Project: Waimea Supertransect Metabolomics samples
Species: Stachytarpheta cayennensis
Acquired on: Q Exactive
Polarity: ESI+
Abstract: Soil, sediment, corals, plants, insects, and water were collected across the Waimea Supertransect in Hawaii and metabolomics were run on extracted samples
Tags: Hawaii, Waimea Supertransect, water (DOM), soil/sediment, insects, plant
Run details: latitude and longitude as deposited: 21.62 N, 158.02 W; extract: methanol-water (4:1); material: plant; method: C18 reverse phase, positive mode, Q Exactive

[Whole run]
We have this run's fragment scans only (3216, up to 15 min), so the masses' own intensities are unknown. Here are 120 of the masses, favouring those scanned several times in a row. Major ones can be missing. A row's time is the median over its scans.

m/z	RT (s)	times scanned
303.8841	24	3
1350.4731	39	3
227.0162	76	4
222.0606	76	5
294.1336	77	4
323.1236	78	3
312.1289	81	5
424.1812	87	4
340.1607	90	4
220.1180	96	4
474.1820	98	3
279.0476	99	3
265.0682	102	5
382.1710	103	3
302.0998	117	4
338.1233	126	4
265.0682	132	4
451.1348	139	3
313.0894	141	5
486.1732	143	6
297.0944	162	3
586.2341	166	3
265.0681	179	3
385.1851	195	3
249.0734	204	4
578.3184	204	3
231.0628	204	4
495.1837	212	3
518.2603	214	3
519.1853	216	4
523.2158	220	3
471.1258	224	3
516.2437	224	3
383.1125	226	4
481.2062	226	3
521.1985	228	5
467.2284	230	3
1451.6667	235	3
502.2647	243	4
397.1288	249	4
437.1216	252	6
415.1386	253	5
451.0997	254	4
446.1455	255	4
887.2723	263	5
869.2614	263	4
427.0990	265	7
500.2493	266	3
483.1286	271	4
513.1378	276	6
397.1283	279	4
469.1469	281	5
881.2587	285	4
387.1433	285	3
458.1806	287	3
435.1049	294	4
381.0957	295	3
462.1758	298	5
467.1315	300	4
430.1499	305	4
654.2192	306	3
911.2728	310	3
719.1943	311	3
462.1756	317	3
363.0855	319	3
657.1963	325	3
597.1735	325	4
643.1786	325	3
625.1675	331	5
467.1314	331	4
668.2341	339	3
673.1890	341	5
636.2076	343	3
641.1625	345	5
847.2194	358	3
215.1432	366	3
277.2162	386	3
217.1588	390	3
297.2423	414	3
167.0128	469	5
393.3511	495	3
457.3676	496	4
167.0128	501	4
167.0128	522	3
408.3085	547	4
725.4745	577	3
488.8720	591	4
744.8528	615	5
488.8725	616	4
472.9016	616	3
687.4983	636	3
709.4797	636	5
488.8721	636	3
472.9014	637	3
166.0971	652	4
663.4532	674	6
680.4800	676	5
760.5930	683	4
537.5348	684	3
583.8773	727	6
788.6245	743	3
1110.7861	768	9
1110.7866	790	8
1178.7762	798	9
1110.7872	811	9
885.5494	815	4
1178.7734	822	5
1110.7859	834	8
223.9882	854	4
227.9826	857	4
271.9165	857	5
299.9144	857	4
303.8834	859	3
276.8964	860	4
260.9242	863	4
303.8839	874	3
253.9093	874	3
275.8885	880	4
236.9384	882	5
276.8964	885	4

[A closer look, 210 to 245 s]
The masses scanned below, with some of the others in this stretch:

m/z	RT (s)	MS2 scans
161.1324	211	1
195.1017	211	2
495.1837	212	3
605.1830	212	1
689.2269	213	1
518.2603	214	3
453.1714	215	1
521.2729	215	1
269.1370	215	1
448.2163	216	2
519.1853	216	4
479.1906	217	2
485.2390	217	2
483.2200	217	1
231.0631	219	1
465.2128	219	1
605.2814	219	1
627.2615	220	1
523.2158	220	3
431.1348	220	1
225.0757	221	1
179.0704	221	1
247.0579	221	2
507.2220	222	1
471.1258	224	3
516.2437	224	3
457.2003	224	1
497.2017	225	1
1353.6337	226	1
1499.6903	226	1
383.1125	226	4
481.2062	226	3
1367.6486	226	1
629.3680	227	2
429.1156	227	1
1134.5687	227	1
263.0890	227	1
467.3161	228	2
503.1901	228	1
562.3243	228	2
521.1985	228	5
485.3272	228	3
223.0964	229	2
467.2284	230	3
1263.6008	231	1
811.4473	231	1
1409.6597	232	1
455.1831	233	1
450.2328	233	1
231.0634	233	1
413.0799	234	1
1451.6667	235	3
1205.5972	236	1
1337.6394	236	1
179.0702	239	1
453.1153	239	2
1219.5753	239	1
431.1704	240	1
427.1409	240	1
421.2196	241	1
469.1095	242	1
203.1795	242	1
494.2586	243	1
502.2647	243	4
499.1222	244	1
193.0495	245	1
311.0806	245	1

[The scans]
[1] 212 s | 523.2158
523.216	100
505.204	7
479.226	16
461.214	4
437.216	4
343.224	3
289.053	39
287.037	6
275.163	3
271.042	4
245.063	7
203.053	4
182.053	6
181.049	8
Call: Ion C24H36NaO11+, likely [M+Na]+ of C24H36O11; structure open. Estimated probability 0.85.
Fragment ions:
  m/z 523.216 precursor
  m/z 505.204 C24H34NaO10+
  m/z 479.226 C23H36NaO9+
  m/z 437.216 C21H34NaO8+
  m/z 289.053 C9H14NaO9+
  m/z 287.037 C9H12NaO9+
  m/z 275.163 C15H24NaO3+
  m/z 271.042 C9H12NaO8+
  m/z 245.063 C8H14NaO7+
  m/z 203.053 C6H12NaO6+
  m/z 181.049 C9H9O4+

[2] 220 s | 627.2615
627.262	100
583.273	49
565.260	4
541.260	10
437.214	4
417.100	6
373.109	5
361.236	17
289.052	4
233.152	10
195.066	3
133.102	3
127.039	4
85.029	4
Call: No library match. No formula scored well. Losses from the precursor: CO2 to 583.273. By mass alone: 133.102 C10H13+, 127.039 C6H7O3+, 85.029 C4H5O2+.

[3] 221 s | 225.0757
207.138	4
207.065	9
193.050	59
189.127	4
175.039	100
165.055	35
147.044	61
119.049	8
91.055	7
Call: Level 3: related to the [M+H]+ ion of Asperochrin F, CC1OC(=O)c2c(ccc(O)c2O)C1O, with +CH2 (+14.0157 Da). That gives C11H12O5 ([M+H]+). Probably one more CH2 (methylated form or homolog); the site is not known. Treat the relationship as a lead only.
Fragment ions:
  m/z 207.065 C11H11O4+
  m/z 193.050 C10H9O4+
  m/z 175.039 C10H7O3+
  m/z 165.055 C9H9O3+
  m/z 147.044 C9H7O2+
  m/z 119.049 C8H7O+
  m/z 91.055 C7H7+

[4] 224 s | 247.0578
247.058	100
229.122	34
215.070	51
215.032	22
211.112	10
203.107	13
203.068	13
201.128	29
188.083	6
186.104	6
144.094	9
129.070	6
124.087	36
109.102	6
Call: Ion formula probably C11H12NaO5+. This scan alone may not settle the call.

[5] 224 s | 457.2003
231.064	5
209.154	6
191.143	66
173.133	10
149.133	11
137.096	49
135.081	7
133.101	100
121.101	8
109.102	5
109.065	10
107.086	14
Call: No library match. Candidate ion formulas, none certain: C29H29O5+, score 0.74; C21H33N2O7S+, score 0.10. Assuming C29H29O5+: fragment formulas: 209.154 C13H21O2+, 191.143 C13H19O+, 173.133 C13H17+, 149.133 C11H17+, 137.096 C9H13O+, 135.081 C9H11O+, 133.101 C10H13+, 121.101 C9H13+, 109.102 C8H13+, 109.065 C7H9O+, 107.086 C8H11+.

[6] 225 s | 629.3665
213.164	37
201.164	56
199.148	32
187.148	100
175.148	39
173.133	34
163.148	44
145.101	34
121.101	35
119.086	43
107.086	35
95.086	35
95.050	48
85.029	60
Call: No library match. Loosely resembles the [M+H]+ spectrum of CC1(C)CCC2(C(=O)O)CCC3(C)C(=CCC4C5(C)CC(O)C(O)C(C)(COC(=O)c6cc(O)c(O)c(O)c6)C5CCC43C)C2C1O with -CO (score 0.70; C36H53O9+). Candidate ion formulas, none certain: C29H58O12P+, score 0.62; C36H53O9+, score 0.14. The first would be C29H57O12P as [M+H]+. Assuming C29H58O12P+: assigned product ions: 213.164 C16H21+, 201.164 C15H21+, 199.148 C15H19+, 187.148 C14H19+, 175.148 C13H19+, 173.133 C13H17+, 163.148 C12H19+, 145.101 C11H13+, 121.101 C9H13+, 119.086 C9H11+, 107.086 C8H11+, 95.086 C7H11+, 95.050 C6H7O+, 85.029 C4H5O2+.

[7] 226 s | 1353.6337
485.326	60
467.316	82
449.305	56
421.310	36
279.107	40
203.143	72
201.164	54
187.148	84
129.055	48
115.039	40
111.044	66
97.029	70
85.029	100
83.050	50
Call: Ion formula probably C63H101O31+. Estimated probability 0.86.
Fragment ions:
  m/z 485.326 C30H45O5+
  m/z 467.316 C30H43O4+
  m/z 449.305 C30H41O3+
  m/z 421.310 C29H41O2+
  m/z 279.107 C11H19O8+
  m/z 203.143 C14H19O+
  m/z 201.164 C15H21+
  m/z 187.148 C14H19+
  m/z 129.055 C6H9O3+
  m/z 115.039 C5H7O3+
  m/z 111.044 C6H7O2+
  m/z 97.029 C5H5O2+
  m/z 85.029 C4H5O2+
  m/z 83.050 C5H7O+

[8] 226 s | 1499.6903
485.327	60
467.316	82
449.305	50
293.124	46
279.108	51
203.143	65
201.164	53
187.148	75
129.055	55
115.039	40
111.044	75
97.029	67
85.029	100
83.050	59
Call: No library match. No formula scored well. By mass alone: 129.055 C6H9O3+, 115.039 C5H7O3+, 111.044 C6H7O2+, 97.029 C5H5O2+, 85.029 C4H5O2+, 83.050 C5H7O+.

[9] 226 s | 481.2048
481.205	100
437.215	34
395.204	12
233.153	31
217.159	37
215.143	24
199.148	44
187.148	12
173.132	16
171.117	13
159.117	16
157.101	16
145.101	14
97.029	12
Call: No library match. Candidate ion formulas, none certain: C22H34NaO10+, score 0.24. Losses from the precursor: C3H2O3 to 395.204. By mass alone: 173.132 C13H17+, 171.117 C13H15+, 159.117 C12H15+, 157.101 C12H13+, 145.101 C11H13+, 97.029 C5H5O2+.

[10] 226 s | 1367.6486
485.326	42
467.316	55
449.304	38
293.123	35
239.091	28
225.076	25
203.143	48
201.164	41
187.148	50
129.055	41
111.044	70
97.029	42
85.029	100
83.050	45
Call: Ion formula probably C64H103O31+. Estimated probability 0.86.
Fragment ions:
  m/z 485.326 C30H45O5+
  m/z 467.316 C30H43O4+
  m/z 293.123 C12H21O8+
  m/z 239.091 C12H15O5+
  m/z 225.076 C11H13O5+
  m/z 203.143 C14H19O+
  m/z 201.164 C15H21+
  m/z 187.148 C14H19+
  m/z 129.055 C6H9O3+
  m/z 111.044 C6H7O2+
  m/z 97.029 C5H5O2+
  m/z 85.029 C4H5O2+
  m/z 83.050 C5H7O+

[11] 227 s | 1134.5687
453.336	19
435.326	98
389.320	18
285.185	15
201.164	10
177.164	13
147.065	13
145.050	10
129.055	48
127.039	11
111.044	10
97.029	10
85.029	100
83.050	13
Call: Ion C54H88NO24+, likely [M+NH4]+ of C54H84O24; structure open. Estimated probability 0.87.
Fragment ions:
  m/z 453.336 C30H45O3+
  m/z 435.326 C30H43O2+
  m/z 389.320 C29H41+
  m/z 285.185 C19H25O2+
  m/z 201.164 C15H21+
  m/z 177.164 C13H21+
  m/z 147.065 C6H11O4+
  m/z 145.050 C6H9O4+
  m/z 129.055 C6H9O3+
  m/z 127.039 C6H7O3+
  m/z 111.044 C6H7O2+
  m/z 97.029 C5H5O2+
  m/z 85.029 C4H5O2+
  m/z 83.050 C5H7O+

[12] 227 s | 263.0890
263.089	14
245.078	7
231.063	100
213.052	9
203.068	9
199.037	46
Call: Ion formula probably C12H16NaO5+. Possibly formed in the source. Estimated probability 0.85.
Fragment ions:
  m/z 263.089 precursor
  m/z 245.078 C12H14NaO4+
  m/z 231.063 C11H12NaO4+
  m/z 203.068 C10H12NaO3+

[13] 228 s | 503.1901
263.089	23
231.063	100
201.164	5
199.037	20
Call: Ion formula probably C24H32NaO10+. Estimated probability 0.80.
Fragment ions:
  m/z 263.089 C12H16NaO5+
  m/z 231.063 C11H12NaO4+
  m/z 201.164 C15H21+
  m/z 199.037 C10H8NaO3+

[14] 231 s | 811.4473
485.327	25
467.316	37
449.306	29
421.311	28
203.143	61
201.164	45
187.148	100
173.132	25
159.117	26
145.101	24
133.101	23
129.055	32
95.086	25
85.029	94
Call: Ion C42H67O15+, likely [M+H]+ of C42H66O15; structure open. Estimated probability 0.89.
Fragment ions:
  m/z 485.327 C30H45O5+
  m/z 467.316 C30H43O4+
  m/z 449.306 C30H41O3+
  m/z 421.311 C29H41O2+
  m/z 203.143 C14H19O+
  m/z 201.164 C15H21+
  m/z 187.148 C14H19+
  m/z 173.132 C13H17+
  m/z 159.117 C12H15+
  m/z 145.101 C11H13+
  m/z 133.101 C10H13+
  m/z 129.055 C6H9O3+
  m/z 95.086 C7H11+
  m/z 85.029 C4H5O2+

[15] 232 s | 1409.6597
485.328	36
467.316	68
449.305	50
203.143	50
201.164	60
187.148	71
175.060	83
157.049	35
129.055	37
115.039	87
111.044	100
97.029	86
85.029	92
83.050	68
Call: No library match. No formula scored well. By mass alone: 129.055 C6H9O3+, 115.039 C5H7O3+, 111.044 C6H7O2+, 97.029 C5H5O2+, 85.029 C4H5O2+, 83.050 C5H7O+.

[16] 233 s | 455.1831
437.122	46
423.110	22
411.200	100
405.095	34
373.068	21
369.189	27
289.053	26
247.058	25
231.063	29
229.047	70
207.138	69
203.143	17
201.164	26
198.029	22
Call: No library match. No formula scored well.

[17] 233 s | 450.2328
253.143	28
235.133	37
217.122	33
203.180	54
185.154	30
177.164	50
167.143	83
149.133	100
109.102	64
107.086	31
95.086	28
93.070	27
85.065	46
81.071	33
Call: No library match. Candidate ion formulas, none certain: C20H36NO10+, score 0.82. The first would be C20H32O10 as [M+NH4]+. Assuming C20H36NO10+: peaks explained: 253.143 C14H21O4+, 235.133 C14H19O3+, 217.122 C14H17O2+, 203.180 C15H23+, 185.154 C11H21O2+, 177.164 C13H21+, 167.143 C11H19O+, 149.133 C11H17+, 109.102 C8H13+, 107.086 C8H11+, 95.086 C7H11+, 93.070 C7H9+, 85.065 C5H9O+, 81.071 C6H9+.

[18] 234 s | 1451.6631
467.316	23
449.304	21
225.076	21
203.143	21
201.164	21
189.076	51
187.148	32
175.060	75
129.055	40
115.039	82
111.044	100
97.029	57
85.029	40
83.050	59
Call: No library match. No formula scored well. By mass alone: 129.055 C6H9O3+, 115.039 C5H7O3+, 111.044 C6H7O2+, 97.029 C5H5O2+, 85.029 C4H5O2+, 83.050 C5H7O+.

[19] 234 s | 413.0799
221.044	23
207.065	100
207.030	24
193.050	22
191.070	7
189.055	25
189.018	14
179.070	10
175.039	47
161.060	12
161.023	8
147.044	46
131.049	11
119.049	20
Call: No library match. Candidate ion formulas, none certain: C20H17N2O6S+, score 0.41.

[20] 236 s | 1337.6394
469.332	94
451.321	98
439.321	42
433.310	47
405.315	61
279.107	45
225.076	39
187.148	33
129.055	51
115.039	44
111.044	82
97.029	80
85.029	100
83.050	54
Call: Composition C63H101O30+; not identified further. Estimated probability 0.99.
Fragment ions:
  m/z 469.332 C30H45O4+
  m/z 451.321 C30H43O3+
  m/z 439.321 C29H43O3+
  m/z 433.310 C30H41O2+
  m/z 405.315 C29H41O+
  m/z 279.107 C11H19O8+
  m/z 225.076 C11H13O5+
  m/z 187.148 C14H19+
  m/z 129.055 C6H9O3+
  m/z 115.039 C5H7O3+
  m/z 111.044 C6H7O2+
  m/z 97.029 C5H5O2+
  m/z 85.029 C4H5O2+
  m/z 83.050 C5H7O+

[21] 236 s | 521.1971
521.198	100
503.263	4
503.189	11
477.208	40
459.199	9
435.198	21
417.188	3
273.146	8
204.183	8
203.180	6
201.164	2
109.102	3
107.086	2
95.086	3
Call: Ion formula probably C24H34NaO11+.

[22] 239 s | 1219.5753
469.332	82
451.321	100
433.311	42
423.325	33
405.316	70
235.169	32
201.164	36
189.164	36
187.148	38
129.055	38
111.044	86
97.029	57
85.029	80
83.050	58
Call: Composition C58H91O27+; not identified further. Estimated probability 0.99.
Fragment ions:
  m/z 469.332 C30H45O4+
  m/z 451.321 C30H43O3+
  m/z 433.311 C30H41O2+
  m/z 405.316 C29H41O+
  m/z 235.169 C15H23O2+
  m/z 201.164 C15H21+
  m/z 189.164 C14H21+
  m/z 187.148 C14H19+
  m/z 129.055 C6H9O3+
  m/z 111.044 C6H7O2+
  m/z 97.029 C5H5O2+
  m/z 85.029 C4H5O2+
  m/z 83.050 C5H7O+

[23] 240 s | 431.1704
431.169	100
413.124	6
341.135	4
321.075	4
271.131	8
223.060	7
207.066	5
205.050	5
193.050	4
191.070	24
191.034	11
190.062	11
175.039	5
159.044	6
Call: Reads as calcium adduct ion (CaC17H31N2O8+). Estimated probability 0.57.

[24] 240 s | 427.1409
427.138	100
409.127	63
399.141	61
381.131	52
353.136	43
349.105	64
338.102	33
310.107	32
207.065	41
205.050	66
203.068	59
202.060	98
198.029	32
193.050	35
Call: Likely metal adduct ion. Estimated probability 0.52.

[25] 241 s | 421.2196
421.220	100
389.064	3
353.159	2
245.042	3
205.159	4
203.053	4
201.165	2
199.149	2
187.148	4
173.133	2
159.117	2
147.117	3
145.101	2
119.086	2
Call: Ion formula probably C21H34NaO7+. Estimated probability 0.86.
Fragment ions:
  m/z 421.220 precursor
  m/z 353.159 C16H26NaO7+
  m/z 205.159 C14H21O+
  m/z 203.053 C6H12NaO6+
  m/z 201.165 C15H21+
  m/z 199.149 C15H19+
  m/z 187.148 C14H19+
  m/z 173.133 C13H17+
  m/z 159.117 C12H15+
  m/z 147.117 C11H15+
  m/z 145.101 C11H13+
  m/z 119.086 C9H11+

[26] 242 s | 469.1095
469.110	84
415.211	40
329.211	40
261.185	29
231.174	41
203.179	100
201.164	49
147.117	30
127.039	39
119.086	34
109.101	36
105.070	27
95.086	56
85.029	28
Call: Ion C22H22NaO10+, likely [M+Na]+ of C22H22O10; structure open. Another ion of the same compound would help confirm this. Estimated probability 0.79.
Fragment ions:
  m/z 469.110 precursor
  m/z 147.117 C11H15+
  m/z 127.039 C6H7O3+
  m/z 119.086 C9H11+
  m/z 109.101 C8H13+
  m/z 105.070 C8H9+
  m/z 95.086 C7H11+
  m/z 85.029 C4H5O2+

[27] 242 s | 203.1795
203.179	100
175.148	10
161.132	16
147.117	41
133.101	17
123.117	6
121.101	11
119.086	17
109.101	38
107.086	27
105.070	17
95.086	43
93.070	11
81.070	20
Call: Composition C15H23+; not identified further. Estimated probability 1.00.
Fragment ions:
  m/z 203.179 precursor
  m/z 175.148 C13H19+
  m/z 161.132 C12H17+
  m/z 147.117 C11H15+
  m/z 133.101 C10H13+
  m/z 123.117 C9H15+
  m/z 121.101 C9H13+
  m/z 119.086 C9H11+
  m/z 109.101 C8H13+
  m/z 107.086 C8H11+
  m/z 105.070 C8H9+
  m/z 95.086 C7H11+
  m/z 93.070 C7H9+
  m/z 81.070 C6H9+

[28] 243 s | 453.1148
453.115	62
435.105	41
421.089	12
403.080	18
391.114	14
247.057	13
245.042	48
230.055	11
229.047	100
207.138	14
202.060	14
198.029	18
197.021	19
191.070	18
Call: Ion C22H22NaO9+, likely [M+Na]+ of C22H22O9; structure open. This scan alone may not settle the call. Estimated probability 0.84.
Fragment ions:
  m/z 453.115 precursor
  m/z 435.105 C22H20NaO8+
  m/z 421.089 C21H18NaO8+
  m/z 245.042 C11H10NaO5+
  m/z 230.055 C11H11NaO4+•
  m/z 229.047 C11H10NaO4+
  m/z 202.060 C10H11NaO3+•
  m/z 198.029 C10H7NaO3+•
  m/z 197.021 C10H6NaO3+
  m/z 191.070 C11H11O3+

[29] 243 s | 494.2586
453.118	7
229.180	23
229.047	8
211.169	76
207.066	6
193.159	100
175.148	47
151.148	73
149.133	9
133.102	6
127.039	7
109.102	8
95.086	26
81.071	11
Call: Ion C22H40NO11+, likely [M+NH4]+ of C22H36O11; structure open. Estimated probability 0.97. Likely class: Fatty Acyls.
Fragment ions:
  m/z 229.180 C13H25O3+
  m/z 211.169 C13H23O2+
  m/z 207.066 C11H11O4+
  m/z 193.159 C13H21O+
  m/z 175.148 C13H19+
  m/z 151.148 C11H19+
  m/z 149.133 C11H17+
  m/z 133.102 C10H13+
  m/z 127.039 C6H7O3+
  m/z 109.102 C8H13+
  m/z 95.086 C7H11+
  m/z 81.071 C6H9+

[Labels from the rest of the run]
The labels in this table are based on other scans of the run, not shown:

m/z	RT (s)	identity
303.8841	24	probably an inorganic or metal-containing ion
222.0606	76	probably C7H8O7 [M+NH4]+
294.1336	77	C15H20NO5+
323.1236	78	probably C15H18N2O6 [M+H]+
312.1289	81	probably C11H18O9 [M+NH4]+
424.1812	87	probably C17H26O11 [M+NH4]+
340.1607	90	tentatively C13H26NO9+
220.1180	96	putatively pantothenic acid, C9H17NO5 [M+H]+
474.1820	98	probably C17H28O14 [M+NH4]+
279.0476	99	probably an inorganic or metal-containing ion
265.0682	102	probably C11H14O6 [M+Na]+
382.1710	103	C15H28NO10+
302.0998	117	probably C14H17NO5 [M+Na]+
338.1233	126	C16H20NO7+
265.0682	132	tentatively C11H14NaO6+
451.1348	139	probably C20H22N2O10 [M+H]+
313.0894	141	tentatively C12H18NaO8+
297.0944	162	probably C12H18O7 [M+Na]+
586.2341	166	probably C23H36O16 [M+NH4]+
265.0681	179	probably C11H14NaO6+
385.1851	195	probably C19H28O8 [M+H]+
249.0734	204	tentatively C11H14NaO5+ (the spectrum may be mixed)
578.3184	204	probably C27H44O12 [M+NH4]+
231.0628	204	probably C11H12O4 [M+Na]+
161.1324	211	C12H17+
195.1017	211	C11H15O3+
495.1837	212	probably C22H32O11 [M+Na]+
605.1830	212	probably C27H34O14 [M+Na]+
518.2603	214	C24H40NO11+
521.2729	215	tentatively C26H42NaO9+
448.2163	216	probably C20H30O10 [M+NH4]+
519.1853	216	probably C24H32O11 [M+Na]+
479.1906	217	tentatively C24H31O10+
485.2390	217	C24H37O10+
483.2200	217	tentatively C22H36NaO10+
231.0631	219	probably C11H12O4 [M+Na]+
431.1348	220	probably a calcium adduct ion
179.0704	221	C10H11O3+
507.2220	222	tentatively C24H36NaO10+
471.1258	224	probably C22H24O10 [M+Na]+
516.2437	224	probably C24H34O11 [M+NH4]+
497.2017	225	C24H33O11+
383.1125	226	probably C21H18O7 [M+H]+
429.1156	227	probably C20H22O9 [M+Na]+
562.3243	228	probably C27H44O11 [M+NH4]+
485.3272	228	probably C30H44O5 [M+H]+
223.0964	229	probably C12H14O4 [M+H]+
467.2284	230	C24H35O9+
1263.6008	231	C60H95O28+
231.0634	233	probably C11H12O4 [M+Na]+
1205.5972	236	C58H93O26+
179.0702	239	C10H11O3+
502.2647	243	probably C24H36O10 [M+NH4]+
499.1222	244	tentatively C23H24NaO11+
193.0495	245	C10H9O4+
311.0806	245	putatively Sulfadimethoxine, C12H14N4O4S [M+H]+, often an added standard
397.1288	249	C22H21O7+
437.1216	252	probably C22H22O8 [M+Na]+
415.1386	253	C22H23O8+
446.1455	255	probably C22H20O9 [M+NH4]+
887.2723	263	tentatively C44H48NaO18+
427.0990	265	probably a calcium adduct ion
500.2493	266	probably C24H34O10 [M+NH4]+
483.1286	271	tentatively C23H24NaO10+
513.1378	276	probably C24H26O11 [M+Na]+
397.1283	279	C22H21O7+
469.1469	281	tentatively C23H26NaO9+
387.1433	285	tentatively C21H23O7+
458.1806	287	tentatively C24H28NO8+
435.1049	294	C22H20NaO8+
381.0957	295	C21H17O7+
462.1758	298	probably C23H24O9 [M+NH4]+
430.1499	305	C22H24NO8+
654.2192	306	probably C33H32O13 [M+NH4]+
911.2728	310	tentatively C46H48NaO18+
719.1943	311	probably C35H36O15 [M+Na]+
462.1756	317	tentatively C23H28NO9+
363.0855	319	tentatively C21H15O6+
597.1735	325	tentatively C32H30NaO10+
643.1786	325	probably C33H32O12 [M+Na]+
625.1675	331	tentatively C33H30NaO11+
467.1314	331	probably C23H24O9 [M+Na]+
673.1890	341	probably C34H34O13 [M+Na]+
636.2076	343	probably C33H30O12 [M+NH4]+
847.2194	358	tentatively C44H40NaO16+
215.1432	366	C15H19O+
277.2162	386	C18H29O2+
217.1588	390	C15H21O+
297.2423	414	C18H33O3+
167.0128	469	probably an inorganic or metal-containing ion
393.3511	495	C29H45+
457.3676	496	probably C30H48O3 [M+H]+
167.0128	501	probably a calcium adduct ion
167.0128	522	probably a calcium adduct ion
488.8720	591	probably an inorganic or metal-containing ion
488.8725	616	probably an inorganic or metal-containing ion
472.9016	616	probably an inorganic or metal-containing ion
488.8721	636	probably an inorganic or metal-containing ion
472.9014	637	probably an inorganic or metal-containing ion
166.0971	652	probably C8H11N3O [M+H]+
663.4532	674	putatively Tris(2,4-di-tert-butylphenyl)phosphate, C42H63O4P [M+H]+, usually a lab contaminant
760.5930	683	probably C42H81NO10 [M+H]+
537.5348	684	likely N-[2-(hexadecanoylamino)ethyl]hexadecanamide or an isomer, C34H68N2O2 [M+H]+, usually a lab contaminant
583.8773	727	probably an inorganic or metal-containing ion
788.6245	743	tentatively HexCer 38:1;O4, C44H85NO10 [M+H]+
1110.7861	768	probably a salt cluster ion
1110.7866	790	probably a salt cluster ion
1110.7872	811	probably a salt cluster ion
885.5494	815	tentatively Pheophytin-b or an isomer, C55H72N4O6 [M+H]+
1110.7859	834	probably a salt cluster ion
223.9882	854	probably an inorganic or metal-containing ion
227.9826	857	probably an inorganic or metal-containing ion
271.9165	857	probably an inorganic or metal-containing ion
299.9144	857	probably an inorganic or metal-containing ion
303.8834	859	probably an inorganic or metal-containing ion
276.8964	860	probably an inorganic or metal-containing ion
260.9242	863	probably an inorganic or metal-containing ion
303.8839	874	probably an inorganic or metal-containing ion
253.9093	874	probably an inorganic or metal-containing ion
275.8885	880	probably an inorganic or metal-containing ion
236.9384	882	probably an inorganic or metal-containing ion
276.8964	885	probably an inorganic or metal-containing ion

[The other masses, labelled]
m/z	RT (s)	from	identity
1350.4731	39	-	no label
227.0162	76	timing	probably [M+Na]+ of the molecule that gives 222.0606 (C7H8O7)
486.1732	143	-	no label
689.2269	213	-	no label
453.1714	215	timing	probably [M+Na]+ of the molecule that gives 448.2163 (C20H30O10)
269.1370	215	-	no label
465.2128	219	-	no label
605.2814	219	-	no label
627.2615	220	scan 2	no label
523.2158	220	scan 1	probably C24H36O11 [M+Na]+
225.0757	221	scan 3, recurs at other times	probably C11H12O5 [M+H]+ (perhaps background, or a peak's tail)
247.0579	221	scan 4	tentatively C11H12NaO5+
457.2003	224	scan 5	no label
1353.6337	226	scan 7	tentatively C63H101O31+
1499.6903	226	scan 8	no label
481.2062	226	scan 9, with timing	probably [M+H-H2O]+ of the molecule that gives 516.2437 (C24H34O11)
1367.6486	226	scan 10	tentatively C64H103O31+
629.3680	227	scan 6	no label
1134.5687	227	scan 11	probably C54H84O24 [M+NH4]+
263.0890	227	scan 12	tentatively C12H16NaO5+
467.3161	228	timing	probably [M+H-H2O]+ of the molecule that gives 485.3272 (C30H44O5)
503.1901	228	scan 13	tentatively C24H32NaO10+
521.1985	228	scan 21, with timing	probably [M+Na]+ of the molecule that gives 516.2437 (C24H34O11)
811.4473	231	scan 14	probably C42H66O15 [M+H]+
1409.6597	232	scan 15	no label
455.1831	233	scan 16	no label
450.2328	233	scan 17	no label
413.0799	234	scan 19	no label
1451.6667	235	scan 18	no label
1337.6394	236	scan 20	C63H101O30+
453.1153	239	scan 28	probably C22H22O9 [M+Na]+
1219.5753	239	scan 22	C58H91O27+
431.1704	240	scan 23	probably a calcium adduct ion
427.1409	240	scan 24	probably a metal adduct ion
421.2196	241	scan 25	tentatively C21H34NaO7+
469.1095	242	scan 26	probably C22H22O10 [M+Na]+
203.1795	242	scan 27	C15H23+
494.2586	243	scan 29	probably C22H36O11 [M+NH4]+
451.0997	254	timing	probably [M+Na]+ of the molecule that gives 446.1455 (C22H20O9)
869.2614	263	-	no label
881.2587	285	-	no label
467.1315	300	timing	probably [M+Na]+ of the molecule that gives 462.1758 (C23H24O9)
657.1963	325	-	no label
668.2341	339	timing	probably [M+NH4]+ of the molecule that gives 673.1890 (C34H34O13)
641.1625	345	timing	probably [M+Na]+ of the molecule that gives 636.2076 (C33H30O12)
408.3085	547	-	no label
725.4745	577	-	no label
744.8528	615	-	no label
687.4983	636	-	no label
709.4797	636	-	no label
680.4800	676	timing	probably [M+NH4]+ of the molecule that gives 663.4532 (putatively Tris(2,4-di-tert-butylphenyl)phosphate), usually a lab contaminant
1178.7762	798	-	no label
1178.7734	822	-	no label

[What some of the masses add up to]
- At 76 s, 2 masses probably come from one molecule, C7H8O7: 222.0606 [M+NH4]+ and 227.0162 [M+Na]+.
- At 216 s, 2 masses probably come from one molecule, C20H30O10: 448.2163 [M+NH4]+ and 453.1714 [M+Na]+.
- At 224 s, 3 masses probably come from one molecule, C24H34O11: 516.2437 [M+NH4]+, 521.1985 [M+Na]+ and 481.2062 [M+H-H2O]+.
- At 228 s, 2 masses probably come from one molecule, C30H44O5: 485.3272 [M+H]+ and 467.3161 [M+H-H2O]+.
- At 255 s, 2 masses probably come from one molecule, C22H20O9: 446.1455 [M+NH4]+ and 451.0997 [M+Na]+.
- At 298 s, 2 masses probably come from one molecule, C23H24O9: 462.1758 [M+NH4]+ and 467.1315 [M+Na]+.
- At 341 s, 2 masses probably come from one molecule, C34H34O13: 673.1890 [M+Na]+ and 668.2341 [M+NH4]+.
- At 343 s, 2 masses probably come from one molecule, C33H30O12: 636.2076 [M+NH4]+ and 641.1625 [M+Na]+.
- At 674 s, 2 masses probably come from one molecule, putatively Tris(2,4-di-tert-butylphenyl)phosphate (C42H63O4P), usually a lab contaminant: 663.4532 [M+H]+ and 680.4800 [M+NH4]+.